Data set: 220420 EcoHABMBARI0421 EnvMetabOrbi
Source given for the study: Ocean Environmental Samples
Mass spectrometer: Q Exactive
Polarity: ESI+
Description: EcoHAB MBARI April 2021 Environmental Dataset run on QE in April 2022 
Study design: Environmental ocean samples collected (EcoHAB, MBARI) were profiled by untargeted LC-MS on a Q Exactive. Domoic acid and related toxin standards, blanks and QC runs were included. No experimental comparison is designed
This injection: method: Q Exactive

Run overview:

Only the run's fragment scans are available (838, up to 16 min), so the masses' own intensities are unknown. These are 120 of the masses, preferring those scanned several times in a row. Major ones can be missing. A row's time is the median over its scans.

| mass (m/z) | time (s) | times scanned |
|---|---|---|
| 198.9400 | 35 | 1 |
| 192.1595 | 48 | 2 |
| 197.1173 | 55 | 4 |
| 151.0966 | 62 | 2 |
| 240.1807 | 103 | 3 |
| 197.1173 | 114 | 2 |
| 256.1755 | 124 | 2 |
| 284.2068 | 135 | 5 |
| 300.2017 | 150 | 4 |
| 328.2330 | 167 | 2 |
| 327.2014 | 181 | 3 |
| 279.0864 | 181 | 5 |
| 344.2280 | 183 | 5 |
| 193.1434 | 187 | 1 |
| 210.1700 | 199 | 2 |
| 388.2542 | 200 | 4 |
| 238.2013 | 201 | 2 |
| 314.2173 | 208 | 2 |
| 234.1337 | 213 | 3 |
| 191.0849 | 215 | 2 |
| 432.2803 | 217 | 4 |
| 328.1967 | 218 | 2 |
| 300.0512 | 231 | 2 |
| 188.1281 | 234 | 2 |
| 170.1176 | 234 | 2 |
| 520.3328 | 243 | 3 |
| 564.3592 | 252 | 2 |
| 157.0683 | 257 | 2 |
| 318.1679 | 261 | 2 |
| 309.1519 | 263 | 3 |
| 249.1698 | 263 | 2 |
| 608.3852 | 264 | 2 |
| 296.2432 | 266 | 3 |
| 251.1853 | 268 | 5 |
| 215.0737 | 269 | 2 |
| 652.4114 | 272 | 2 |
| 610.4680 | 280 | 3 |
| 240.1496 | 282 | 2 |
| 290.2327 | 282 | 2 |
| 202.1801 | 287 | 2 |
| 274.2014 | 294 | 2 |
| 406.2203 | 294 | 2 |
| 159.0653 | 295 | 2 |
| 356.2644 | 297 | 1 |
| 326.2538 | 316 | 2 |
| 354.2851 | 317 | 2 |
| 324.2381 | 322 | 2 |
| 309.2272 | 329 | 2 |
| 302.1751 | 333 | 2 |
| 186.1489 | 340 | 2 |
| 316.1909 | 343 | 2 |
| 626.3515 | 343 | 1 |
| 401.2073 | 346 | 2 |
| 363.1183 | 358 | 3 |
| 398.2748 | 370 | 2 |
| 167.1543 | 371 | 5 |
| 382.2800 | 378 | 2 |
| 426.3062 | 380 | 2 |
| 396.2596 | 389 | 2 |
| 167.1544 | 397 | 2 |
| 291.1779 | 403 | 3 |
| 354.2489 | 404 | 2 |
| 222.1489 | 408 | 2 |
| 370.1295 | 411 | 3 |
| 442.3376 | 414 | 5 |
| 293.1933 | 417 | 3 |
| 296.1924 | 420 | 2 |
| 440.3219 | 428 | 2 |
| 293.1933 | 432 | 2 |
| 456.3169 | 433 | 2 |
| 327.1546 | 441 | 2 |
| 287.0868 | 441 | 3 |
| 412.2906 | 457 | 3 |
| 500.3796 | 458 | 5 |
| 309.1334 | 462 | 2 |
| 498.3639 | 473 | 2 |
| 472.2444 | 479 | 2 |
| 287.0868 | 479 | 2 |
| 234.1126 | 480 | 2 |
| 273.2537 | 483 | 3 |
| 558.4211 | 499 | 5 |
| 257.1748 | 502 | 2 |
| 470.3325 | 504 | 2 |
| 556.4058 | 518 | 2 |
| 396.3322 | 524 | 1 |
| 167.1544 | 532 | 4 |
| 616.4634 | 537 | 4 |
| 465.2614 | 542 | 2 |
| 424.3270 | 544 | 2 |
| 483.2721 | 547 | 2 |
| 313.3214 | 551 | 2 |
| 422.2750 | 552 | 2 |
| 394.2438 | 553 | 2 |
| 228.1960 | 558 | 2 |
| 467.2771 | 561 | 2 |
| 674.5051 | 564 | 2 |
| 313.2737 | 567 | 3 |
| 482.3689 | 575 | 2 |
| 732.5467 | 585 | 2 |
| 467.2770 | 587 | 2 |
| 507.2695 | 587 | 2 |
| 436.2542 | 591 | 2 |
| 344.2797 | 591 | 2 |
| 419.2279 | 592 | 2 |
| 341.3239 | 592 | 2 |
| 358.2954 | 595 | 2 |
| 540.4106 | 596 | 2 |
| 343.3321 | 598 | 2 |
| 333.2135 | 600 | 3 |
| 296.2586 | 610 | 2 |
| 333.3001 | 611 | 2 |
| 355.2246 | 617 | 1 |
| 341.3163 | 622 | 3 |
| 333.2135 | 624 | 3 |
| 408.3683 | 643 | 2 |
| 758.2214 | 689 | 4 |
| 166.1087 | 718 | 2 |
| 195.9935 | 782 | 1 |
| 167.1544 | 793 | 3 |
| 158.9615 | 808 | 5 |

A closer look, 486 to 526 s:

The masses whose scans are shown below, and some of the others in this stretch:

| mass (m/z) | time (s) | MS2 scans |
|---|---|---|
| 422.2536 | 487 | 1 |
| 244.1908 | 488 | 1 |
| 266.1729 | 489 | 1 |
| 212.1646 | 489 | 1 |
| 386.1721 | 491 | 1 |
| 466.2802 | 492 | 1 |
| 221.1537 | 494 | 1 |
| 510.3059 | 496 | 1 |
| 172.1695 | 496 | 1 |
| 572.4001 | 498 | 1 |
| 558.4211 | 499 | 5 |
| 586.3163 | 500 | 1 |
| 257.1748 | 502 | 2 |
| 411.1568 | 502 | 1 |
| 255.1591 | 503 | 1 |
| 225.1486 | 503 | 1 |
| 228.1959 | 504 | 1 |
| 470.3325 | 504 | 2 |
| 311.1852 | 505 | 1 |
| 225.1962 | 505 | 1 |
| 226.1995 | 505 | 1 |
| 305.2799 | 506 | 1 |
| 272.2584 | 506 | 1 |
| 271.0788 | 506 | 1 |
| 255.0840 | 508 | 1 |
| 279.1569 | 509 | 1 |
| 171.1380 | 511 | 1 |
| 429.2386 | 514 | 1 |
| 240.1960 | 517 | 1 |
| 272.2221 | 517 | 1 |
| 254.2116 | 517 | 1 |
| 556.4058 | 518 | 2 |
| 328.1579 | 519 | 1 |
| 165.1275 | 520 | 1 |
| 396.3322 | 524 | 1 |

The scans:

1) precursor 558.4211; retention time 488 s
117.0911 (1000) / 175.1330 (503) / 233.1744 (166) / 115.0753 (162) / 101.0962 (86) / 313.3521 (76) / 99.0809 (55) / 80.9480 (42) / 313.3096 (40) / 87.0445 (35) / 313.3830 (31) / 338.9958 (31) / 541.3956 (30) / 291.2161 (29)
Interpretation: [M+NH4]+ of C27H56O10; best candidate, uncertain: PPG (9), CC(O)COC(C)COC(C)COC(C)COC(C)COC(C)COC(C)COC(C)COC(C)CO. Likely class: Organooxygen compounds.
Fragment ions:
  233.1744 C12H25O4+
  175.1330 C9H19O3+
  117.0911 C6H13O2+
  115.0753 C6H11O2+
  101.0962 C6H13O+
  99.0809 C6H11O+
Candidates for C27H56O10 [M+NH4]+, with the chance of each:
  PPG (9), CC(O)COC(C)COC(C)COC(C)COC(C)COC(C)COC(C)COC(C)COC(C)CO (0.66)
  other (0.34)

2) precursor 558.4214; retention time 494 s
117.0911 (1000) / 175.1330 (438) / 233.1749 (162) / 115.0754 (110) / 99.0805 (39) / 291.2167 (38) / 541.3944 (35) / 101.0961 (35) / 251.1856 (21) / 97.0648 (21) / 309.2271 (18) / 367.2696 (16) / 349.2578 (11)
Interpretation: [M+NH4]+ of C27H56O10; best candidate, uncertain: PPG (9), CC(O)COC(C)COC(C)COC(C)COC(C)COC(C)COC(C)COC(C)COC(C)CO. Likely class: Organooxygen compounds.
Fragment ions:
  233.1749 C12H25O4+
  175.1330 C9H19O3+
  117.0911 C6H13O2+
  115.0754 C6H11O2+
Candidates for C27H56O10 [M+NH4]+, with the chance of each:
  PPG (9), CC(O)COC(C)COC(C)COC(C)COC(C)COC(C)COC(C)COC(C)COC(C)CO (0.67)
  other (0.33)

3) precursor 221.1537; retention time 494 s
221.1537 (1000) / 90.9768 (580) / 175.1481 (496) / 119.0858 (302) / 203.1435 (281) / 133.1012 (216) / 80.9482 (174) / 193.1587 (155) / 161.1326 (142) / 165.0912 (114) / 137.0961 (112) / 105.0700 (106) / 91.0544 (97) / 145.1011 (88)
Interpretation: Ion formula C14H21O2+; adduct and structure open.
Fragment ions:
  221.1537 precursor
  203.1435 C14H19O+
  193.1587 C13H21O+
  175.1481 C13H19+
  165.0912 C10H13O2+
  161.1326 C12H17+
  145.1011 C11H13+
  137.0961 C9H13O+
  133.1012 C10H13+
  119.0858 C9H11+
  105.0700 C8H9+
  91.0544 C7H7+

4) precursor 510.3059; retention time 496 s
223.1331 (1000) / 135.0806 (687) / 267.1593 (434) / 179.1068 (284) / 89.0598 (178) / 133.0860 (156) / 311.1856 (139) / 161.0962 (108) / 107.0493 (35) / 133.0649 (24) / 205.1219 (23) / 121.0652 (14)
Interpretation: C27H44NO8+; most likely C27H40O8 as [M+NH4]+. No structure assigned. Likely class: Benzene and substituted derivatives.
Fragment ions:
  311.1856 C17H27O5+
  267.1593 C15H23O4+
  223.1331 C13H19O3+
  179.1068 C11H15O2+
  161.0962 C11H13O+
  135.0806 C9H11O+
Candidates for C27H40O8 [M+NH4]+, with the chance of each:
  CC(C)(c1ccc(OCCOCCOCCO)cc1)c1ccc(OCCOCCOCCO)cc1 (0.25)
  CC(C)(c1ccc(OCCOCCO)cc1)c1ccc(OCCOCCOCCOCCO)cc1 (in silico) (0.08)
  CCC(c1ccc(OCCOCCOCCO)cc1)c1ccc(OCCOCCOCCO)cc1 (0.04)
  other (0.63)

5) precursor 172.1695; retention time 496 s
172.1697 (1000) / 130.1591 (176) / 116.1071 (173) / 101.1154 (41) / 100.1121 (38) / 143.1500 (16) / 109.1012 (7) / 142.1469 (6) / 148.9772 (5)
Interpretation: C10H22NO+; most likely C10H21NO as [M+H]+. No structure assigned. Likely class: Carboxylic acids and derivatives.
Fragment ions:
  172.1697 precursor
  130.1591 C8H20N+
  116.1071 C6H14NO+
  100.1121 C6H14N+
Candidates for C10H21NO [M+H]+, with the chance of each:
  N,N-Dibutylacetamide, CCCCN(CCCC)C(C)=O (0.17)
  other (0.83)

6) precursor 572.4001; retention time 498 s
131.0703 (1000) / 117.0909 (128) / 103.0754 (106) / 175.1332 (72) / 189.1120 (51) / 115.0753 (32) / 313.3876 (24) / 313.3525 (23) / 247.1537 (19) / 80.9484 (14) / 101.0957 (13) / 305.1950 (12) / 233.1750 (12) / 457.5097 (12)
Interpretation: C27H58NO11+; most likely C27H54O11 as [M+NH4]+. No structure assigned. Likely class: Organooxygen compounds.
Fragment ions:
  189.1120 C9H17O4+
  175.1332 C9H19O3+
  131.0703 C6H11O3+
  117.0909 C6H13O2+
  103.0754 C5H11O2+
Candidates for C27H54O11 [M+NH4]+, with the chance of each:
  CC(O)COC(C)COC(C)COC(C)COC(C)COC(C)COC(C)COC(C)COC(C)C(=O)O (in silico) (0.21)
  CC(O)COC(C)COC(C)COC(C)C(=O)OC(C)COC(C)COC(C)COC(C)COC(C)CO (0.06)
  CC(O)COC(C)COC(C)COC(C)COC(C)COC(C)COC(C)COC(C)COCCC(=O)O (0.04)
  other (0.69)

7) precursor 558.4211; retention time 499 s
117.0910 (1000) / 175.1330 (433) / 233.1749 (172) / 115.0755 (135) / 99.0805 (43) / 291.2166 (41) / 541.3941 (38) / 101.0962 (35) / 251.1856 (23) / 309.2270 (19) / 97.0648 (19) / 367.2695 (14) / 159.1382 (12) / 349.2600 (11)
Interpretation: [M+NH4]+ of C27H56O10; best candidate, uncertain: PPG (9), CC(O)COC(C)COC(C)COC(C)COC(C)COC(C)COC(C)COC(C)COC(C)CO. Likely class: Organooxygen compounds.
Fragment ions:
  291.2166 C15H31O5+
  233.1749 C12H25O4+
  175.1330 C9H19O3+
  117.0910 C6H13O2+
  115.0755 C6H11O2+
  99.0805 C6H11O+
Candidates for C27H56O10 [M+NH4]+, with the chance of each:
  PPG (9), CC(O)COC(C)COC(C)COC(C)COC(C)COC(C)COC(C)COC(C)COC(C)CO (0.67)
  other (0.33)

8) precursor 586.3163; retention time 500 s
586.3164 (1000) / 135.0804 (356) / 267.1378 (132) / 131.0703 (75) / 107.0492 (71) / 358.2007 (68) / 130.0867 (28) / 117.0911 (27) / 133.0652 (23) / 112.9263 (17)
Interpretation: C36H44NO6+; most likely C36H43NO6 as [M+H]+. No structure assigned. Likely class: Benzene and substituted derivatives.
Fragment ions:
  586.3164 precursor
  358.2007 C21H28NO4+
  267.1378 C18H19O2+
  135.0804 C9H11O+
  133.0652 C9H9O+
  131.0703 C6H11O3+
  130.0867 C6H12NO2+
  117.0911 C6H13O2+
  107.0492 C7H7O+
Candidates for C36H43NO6 [M+H]+, with the chance of each:
  CC(C)(c1ccc(O)cc1)c1ccc(OCC(O)CNCC(O)COc2ccc(C(C)(C)c3ccc(O)cc3)cc2)cc1 (in silico) (0.18)
  other (0.82)

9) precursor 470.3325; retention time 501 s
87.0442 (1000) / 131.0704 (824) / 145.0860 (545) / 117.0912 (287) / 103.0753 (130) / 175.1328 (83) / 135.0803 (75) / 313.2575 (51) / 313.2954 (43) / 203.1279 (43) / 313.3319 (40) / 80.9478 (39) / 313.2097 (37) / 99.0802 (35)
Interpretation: C22H48NO9+; most likely C22H44O9 as [M+NH4]+. No structure assigned.
Fragment ions:
  203.1279 C10H19O4+
  175.1328 C9H19O3+
  145.0860 C7H13O3+
  135.0803 C9H11O+
  131.0704 C6H11O3+
  117.0912 C6H13O2+
  103.0753 C5H11O2+
  87.0442 C4H7O2+

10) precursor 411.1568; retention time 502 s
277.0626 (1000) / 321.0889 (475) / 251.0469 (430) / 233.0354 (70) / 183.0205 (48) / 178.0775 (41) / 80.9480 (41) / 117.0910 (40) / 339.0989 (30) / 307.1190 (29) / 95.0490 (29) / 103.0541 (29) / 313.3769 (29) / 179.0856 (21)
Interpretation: Formula candidates: C20H28O7P+, score 0.73. If right, neutral C20H27O7P, [M+H]+. Under C20H28O7P+: fragments: 321.0889 C16H18O5P+, 277.0626 C14H14O4P+, 251.0469 C12H12O4P+, 183.0205 C8H8O3P+, 117.0910 C6H13O2+. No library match.

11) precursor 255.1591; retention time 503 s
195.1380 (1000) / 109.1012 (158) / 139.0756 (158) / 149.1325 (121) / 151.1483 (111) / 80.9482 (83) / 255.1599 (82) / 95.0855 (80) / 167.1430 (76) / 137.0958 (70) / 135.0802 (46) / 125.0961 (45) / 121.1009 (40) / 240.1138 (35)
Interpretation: Ion formula C14H23O4+; adduct and structure open.
Fragment ions:
  255.1599 precursor
  195.1380 C12H19O2+
  167.1430 C11H19O+
  151.1483 C11H19+
  149.1325 C11H17+
  139.0756 C8H11O2+
  137.0958 C9H13O+
  135.0802 C9H11O+
  125.0961 C8H13O+
  109.1012 C8H13+
  95.0855 C7H11+

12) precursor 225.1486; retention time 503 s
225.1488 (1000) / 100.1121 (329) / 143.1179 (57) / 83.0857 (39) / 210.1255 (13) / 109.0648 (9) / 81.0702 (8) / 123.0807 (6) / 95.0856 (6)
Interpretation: Tentative composition C13H21O3+. This ion alone may not settle the call.

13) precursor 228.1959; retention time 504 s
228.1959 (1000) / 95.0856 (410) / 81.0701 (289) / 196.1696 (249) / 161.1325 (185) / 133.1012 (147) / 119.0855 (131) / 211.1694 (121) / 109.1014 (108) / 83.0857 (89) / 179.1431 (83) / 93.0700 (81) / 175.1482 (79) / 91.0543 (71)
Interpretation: Ion formula C13H26NO2+; adduct and structure open.
Fragment ions:
  228.1959 precursor
  211.1694 C13H23O2+
  196.1696 C12H22NO+
  179.1431 C12H19O+
  175.1482 C13H19+
  161.1325 C12H17+
  133.1012 C10H13+
  119.0855 C9H11+
  109.1014 C8H13+
  95.0856 C7H11+
  93.0700 C7H9+
  91.0543 C7H7+
  83.0857 C6H11+
  81.0701 C6H9+

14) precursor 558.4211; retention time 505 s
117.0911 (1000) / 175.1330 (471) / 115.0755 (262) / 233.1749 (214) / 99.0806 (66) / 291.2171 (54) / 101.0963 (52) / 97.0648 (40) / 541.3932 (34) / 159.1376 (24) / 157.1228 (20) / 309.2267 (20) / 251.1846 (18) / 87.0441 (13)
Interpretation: [M+NH4]+ of C27H56O10; best candidate, uncertain: PPG (9), CC(O)COC(C)COC(C)COC(C)COC(C)COC(C)COC(C)COC(C)COC(C)CO. Likely class: Organooxygen compounds.
Fragment ions:
  291.2171 C15H31O5+
  233.1749 C12H25O4+
  175.1330 C9H19O3+
  117.0911 C6H13O2+
  115.0755 C6H11O2+
  101.0963 C6H13O+
  99.0806 C6H11O+
  97.0648 C6H9O+
Candidates for C27H56O10 [M+NH4]+, with the chance of each:
  PPG (9), CC(O)COC(C)COC(C)COC(C)COC(C)COC(C)COC(C)COC(C)COC(C)CO (0.67)
  other (0.33)

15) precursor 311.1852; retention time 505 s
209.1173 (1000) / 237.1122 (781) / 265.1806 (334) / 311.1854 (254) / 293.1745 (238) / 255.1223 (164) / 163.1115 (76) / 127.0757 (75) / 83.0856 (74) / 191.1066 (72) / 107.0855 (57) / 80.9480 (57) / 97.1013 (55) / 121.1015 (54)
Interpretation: Ion formula C17H27O5+; adduct and structure open.
Fragment ions:
  311.1854 precursor
  293.1745 C17H25O4+
  265.1806 C16H25O3+
  255.1223 C13H19O5+
  237.1122 C13H17O4+
  209.1173 C12H17O3+
  191.1066 C12H15O2+
  163.1115 C11H15O+
  127.0757 C7H11O2+
  121.1015 C9H13+
  107.0855 C8H11+
  97.1013 C7H13+
  83.0856 C6H11+

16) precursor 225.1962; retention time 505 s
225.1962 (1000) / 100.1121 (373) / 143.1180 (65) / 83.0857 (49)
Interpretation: C13H24N2O, seen as [M+H]+; assigned to Dicyclohexylurea, O=C(NC1CCCCC1)NC1CCCCC1. Likely class: Organic carbonic acids and derivatives.
Fragment ions:
  225.1962 precursor
  143.1180 C7H15N2O+ (piece *NC(=O)NC1CCCCC1)
  100.1121 C6H14N+ (piece *NC1CCCCC1)
  83.0857 C6H11+ (piece *C1CCCCC1)
Candidates for C13H24N2O [M+H]+, with the chance of each:
  Dicyclohexylurea, O=C(NC1CCCCC1)NC1CCCCC1 (0.98)
  other (0.02)

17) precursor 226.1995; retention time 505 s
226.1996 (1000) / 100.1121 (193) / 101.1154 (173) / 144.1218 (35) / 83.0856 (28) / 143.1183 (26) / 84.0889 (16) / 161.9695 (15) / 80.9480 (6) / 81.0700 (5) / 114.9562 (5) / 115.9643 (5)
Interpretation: C13H24N2O, seen as [M+H]+; assigned to Dicyclohexylurea, O=C(NC1CCCCC1)NC1CCCCC1. Likely class: Organic carbonic acids and derivatives. What was isolated is the M+1 isotope of that ion.

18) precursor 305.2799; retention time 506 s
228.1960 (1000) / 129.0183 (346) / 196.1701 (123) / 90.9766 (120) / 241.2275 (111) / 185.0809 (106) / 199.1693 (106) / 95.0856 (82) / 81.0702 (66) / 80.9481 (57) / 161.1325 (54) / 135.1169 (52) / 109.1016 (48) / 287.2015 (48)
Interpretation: By mass alone: 95.0856 C7H11+, 81.0702 C6H9+. No formula scored well. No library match.

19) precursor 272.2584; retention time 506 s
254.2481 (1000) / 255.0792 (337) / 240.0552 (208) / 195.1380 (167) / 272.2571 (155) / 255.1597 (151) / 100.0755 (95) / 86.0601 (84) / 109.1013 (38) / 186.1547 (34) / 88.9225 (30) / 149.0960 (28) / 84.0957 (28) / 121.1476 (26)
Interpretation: C16H34NO2+; most likely C16H33NO2 as [M+H]+. No structure assigned. This scan alone may not settle the call.
Fragment ions:
  272.2571 precursor
  254.2481 C16H32NO+
  100.0755 C5H10NO+
  86.0601 C4H8NO+
Candidates for C16H33NO2 [M+H]+, with the chance of each:
  CCCCCCCCCCCCN1CCOC(O)C1 (in silico) (0.10)
  other (0.90)

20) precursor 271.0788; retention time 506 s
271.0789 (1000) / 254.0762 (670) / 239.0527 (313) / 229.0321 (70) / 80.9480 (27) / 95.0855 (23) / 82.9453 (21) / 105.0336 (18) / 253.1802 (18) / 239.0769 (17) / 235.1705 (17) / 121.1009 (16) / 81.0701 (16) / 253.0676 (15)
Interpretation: Tentative composition C16H15O2S+.
Fragment ions:
  271.0789 precursor
  254.0762 C16H14OS+•
  239.0527 C15H11OS+
  229.0321 C13H9O2S+

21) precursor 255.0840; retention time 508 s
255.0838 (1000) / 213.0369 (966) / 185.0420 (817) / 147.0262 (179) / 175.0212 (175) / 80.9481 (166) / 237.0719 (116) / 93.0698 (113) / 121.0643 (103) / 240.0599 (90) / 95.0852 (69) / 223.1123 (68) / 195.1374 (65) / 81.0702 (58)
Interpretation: Ion formula C16H15OS+; adduct and structure open.
Fragment ions:
  255.0838 precursor
  223.1123 C16H15O+
  213.0369 C13H9OS+
  185.0420 C12H9S+
  175.0212 C10H7OS+
  147.0262 C9H7S+
  121.0643 C8H9O+
  93.0698 C7H9+
  81.0702 C6H9+

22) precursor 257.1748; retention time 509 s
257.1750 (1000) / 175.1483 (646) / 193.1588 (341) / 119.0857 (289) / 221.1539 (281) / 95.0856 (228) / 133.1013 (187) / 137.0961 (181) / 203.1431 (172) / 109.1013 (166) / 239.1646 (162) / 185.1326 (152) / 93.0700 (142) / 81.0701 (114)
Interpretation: A weak lead: FA 14:2;O2, C14H24O4, [M+H]+.
Fragment ions:
  257.1750 precursor
  239.1646 C14H23O3+
  221.1539 C14H21O2+
  203.1431 C14H19O+
  193.1588 C13H21O+
  185.1326 C14H17+
  175.1483 C13H19+
  137.0961 C9H13O+
  133.1013 C10H13+
  119.0857 C9H11+
  109.1013 C8H13+
  95.0856 C7H11+
  93.0700 C7H9+
  81.0701 C6H9+

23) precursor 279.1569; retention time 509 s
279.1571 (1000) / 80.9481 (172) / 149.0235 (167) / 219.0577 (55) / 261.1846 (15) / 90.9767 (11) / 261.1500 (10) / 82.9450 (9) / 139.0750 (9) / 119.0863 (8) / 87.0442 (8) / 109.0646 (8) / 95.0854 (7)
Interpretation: Ion formula C14H24NaO4+; adduct and structure open. This ion alone may not settle the call.

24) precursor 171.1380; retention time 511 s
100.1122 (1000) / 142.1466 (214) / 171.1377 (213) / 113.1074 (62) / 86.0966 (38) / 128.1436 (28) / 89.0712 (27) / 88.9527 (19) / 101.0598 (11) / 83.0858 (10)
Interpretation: C10H19O2+; most likely C10H18O2 as [M+H]+. No structure assigned. Some main peaks are unassigned, so the spectrum may be mixed.

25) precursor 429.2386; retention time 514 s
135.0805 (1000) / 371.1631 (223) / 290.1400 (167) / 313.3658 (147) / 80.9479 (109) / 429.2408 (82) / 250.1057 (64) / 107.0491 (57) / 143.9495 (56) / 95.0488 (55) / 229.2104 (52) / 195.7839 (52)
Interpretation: By mass alone: 135.0805 C9H11O+, 107.0491 C7H7O+, 95.0488 C6H7O+. Formula candidates: C24H33N2O5+, score 0.36. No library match.

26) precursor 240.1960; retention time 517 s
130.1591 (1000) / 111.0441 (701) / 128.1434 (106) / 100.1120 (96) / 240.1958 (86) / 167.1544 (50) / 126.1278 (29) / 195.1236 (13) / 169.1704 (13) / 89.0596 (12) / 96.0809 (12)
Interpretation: C14H26NO2+; most likely C14H25NO2 as [M+H]+. No structure assigned.
Fragment ions:
  240.1958 precursor
  130.1591 C8H20N+
  128.1434 C8H18N+
  111.0441 C6H7O2+
  100.1120 C6H14N+
Candidates for C14H25NO2 [M+H]+, with the chance of each:
  [5-[(octylamino)methyl]furan-2-yl]methanol, CCCCCCCCNCc1ccc(CO)o1 (0.45)
  [5-[(dibutylamino)methyl]furan-2-yl]methanol, CCCCN(CCCC)Cc1ccc(CO)o1 (0.24)
  [5-[[bis(2-methylpropyl)amino]methyl]furan-2-yl]methanol, CC(C)CN(Cc1ccc(CO)o1)CC(C)C (0.04)
  other (0.27)

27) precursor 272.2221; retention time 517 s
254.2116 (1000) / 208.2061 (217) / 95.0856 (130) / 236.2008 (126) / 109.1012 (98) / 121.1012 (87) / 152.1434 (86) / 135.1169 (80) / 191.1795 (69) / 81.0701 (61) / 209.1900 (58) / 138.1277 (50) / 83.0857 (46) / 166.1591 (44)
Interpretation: C15H30NO3+; most likely C15H29NO3 as [M+H]+. No structure assigned.
Fragment ions:
  254.2116 C15H28NO2+
  236.2008 C15H26NO+
  209.1900 C14H25O+
  208.2061 C14H26N+
  191.1795 C14H23+
  166.1591 C11H20N+
  152.1434 C10H18N+
  138.1277 C9H16N+
  135.1169 C10H15+
  121.1012 C9H13+
  109.1012 C8H13+
  95.0856 C7H11+
  83.0857 C6H11+
  81.0701 C6H9+
Candidates for C15H29NO3 [M+H]+, with the chance of each:
  15-amino-15-oxopentadecanoic acid, NC(=O)CCCCCCCCCCCCCC(=O)O (in silico) (0.16)
  other (0.84)

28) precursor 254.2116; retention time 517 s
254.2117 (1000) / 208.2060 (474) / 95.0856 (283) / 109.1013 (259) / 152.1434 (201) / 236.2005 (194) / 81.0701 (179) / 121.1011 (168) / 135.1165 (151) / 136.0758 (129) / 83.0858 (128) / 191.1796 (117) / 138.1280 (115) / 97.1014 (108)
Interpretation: Appears at about the same time as scan 27, and together they fit one molecule, C15H29NO3, as [M+H]+ there and [M+H-H2O]+ here. So this ion is probably C15H28NO2+.
Fragment ions:
  254.2117 precursor
  236.2005 C15H26NO+
  208.2060 C14H26N+
  191.1796 C14H23+
  152.1434 C10H18N+
  138.1280 C9H16N+
  136.0758 C8H10NO+
  135.1165 C10H15+
  121.1011 C9H13+
  109.1013 C8H13+
  97.1014 C7H13+
  95.0856 C7H11+
  83.0858 C6H11+
  81.0701 C6H9+

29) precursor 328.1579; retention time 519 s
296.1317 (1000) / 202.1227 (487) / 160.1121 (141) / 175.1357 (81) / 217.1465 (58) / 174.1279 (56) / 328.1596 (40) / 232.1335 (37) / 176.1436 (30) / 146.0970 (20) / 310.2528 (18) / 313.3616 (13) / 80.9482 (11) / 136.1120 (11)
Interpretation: Mass differences fit CH4O to 296.1317. Formula candidates: C16H26NO4S+, score 0.82. If right, neutral C16H25NO4S, [M+H]+. Under C16H26NO4S+: assigned product ions: 296.1317 C15H22NO3S+, 202.1227 C13H16NO+, 174.1279 C12H16N+, 160.1121 C11H14N+. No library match.

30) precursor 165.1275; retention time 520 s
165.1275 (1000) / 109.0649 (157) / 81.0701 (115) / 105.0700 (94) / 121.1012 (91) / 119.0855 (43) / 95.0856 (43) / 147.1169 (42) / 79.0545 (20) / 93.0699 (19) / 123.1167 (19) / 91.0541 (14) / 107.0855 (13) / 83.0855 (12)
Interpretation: Ion formula C11H17O+; adduct and structure open.
Fragment ions:
  165.1275 precursor
  147.1169 C11H15+
  123.1167 C9H15+
  121.1012 C9H13+
  119.0855 C9H11+
  109.0649 C7H9O+
  107.0855 C8H11+
  105.0700 C8H9+
  95.0856 C7H11+
  93.0699 C7H9+
  91.0541 C7H7+
  83.0855 C6H11+
  81.0701 C6H9+
  79.0545 C6H7+

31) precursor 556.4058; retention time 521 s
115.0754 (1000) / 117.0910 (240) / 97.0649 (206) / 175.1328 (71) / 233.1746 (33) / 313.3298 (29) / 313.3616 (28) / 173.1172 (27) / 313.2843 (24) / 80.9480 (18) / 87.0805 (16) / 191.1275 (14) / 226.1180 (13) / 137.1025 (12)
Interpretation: C27H58NO10+; most likely C27H54O10 as [M+NH4]+. No structure assigned.
Fragment ions:
  175.1328 C9H19O3+
  117.0910 C6H13O2+
  115.0754 C6H11O2+
  97.0649 C6H9O+

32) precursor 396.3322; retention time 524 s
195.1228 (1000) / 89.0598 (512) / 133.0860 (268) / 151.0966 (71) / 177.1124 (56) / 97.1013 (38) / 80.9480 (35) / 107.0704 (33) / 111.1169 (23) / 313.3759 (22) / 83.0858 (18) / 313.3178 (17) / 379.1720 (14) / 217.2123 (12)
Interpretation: C20H46NO6+; most likely C20H42O6 as [M+NH4]+. No structure assigned.
Fragment ions:
  195.1228 C8H19O5+
  177.1124 C8H17O4+
  151.0966 C6H15O4+
  133.0860 C6H13O3+
  89.0598 C4H9O2+
Candidates for C20H42O6 [M+NH4]+, with the chance of each:
  OCCCCCCCCCCCCOCCOCCOCCOCCO (0.11)
  CCCCCCCCCCCC(O)OCCOCCOCCOCCO (in silico) (0.03)
  other (0.86)

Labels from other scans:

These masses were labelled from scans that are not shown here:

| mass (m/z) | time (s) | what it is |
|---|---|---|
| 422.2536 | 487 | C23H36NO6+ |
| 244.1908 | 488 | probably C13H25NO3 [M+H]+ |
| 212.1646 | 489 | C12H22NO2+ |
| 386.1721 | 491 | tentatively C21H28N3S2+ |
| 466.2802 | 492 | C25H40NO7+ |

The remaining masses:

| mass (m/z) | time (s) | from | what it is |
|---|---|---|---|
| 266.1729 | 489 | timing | probably [M+Na]+ of the molecule that gives 244.1908 (C13H25NO3) |
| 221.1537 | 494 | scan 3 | C14H21O2+ |
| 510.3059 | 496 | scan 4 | probably C27H40O8 [M+NH4]+ |
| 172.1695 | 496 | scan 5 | probably C10H21NO [M+H]+ |
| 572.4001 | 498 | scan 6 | probably C27H54O11 [M+NH4]+ |
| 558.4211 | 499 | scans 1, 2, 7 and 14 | tentatively PPG (9), C27H56O10 [M+NH4]+, usually a lab contaminant |
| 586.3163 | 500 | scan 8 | probably C36H43NO6 [M+H]+ |
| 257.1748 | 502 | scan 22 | tentatively FA 14:2;O2, C14H24O4 [M+H]+ |
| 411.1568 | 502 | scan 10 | unlabelled |
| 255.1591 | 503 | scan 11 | C14H23O4+ |
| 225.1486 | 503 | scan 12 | tentatively C13H21O3+ |
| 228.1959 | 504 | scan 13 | C13H26NO2+ |
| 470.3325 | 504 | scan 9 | probably C22H44O9 [M+NH4]+ |
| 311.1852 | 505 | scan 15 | C17H27O5+ |
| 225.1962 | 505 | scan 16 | Dicyclohexylurea, C13H24N2O [M+H]+, usually a lab contaminant |
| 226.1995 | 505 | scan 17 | perhaps an isotope peak of C13H25N2O+ |
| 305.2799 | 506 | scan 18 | unlabelled |
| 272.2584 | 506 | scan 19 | probably C16H33NO2 [M+H]+ |
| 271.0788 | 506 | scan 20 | tentatively C16H15O2S+ |
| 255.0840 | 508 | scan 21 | C16H15OS+ |
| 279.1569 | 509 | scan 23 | probably C14H24NaO4+ |
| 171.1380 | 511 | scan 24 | probably C10H18O2 [M+H]+ (the spectrum may be mixed) |
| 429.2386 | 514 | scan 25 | unlabelled |
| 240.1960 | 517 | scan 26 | probably C14H25NO2 [M+H]+ |
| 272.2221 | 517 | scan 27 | probably C15H29NO3 [M+H]+ |
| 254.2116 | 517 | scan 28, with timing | probably [M+H-H2O]+ of the molecule that gives 272.2221 (C15H29NO3) |
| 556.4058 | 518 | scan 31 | probably C27H54O10 [M+NH4]+ |
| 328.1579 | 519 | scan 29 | unlabelled |
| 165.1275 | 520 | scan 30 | C11H17O+ |
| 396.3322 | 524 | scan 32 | probably C20H42O6 [M+NH4]+ |

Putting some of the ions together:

- At 488 s, 2 masses probably come from one molecule, C13H25NO3: 244.1908 [M+H]+ and 266.1729 [M+Na]+.
- At 517 s, 2 masses probably come from one molecule, C15H29NO3: 272.2221 [M+H]+ and 254.2116 [M+H-H2O]+.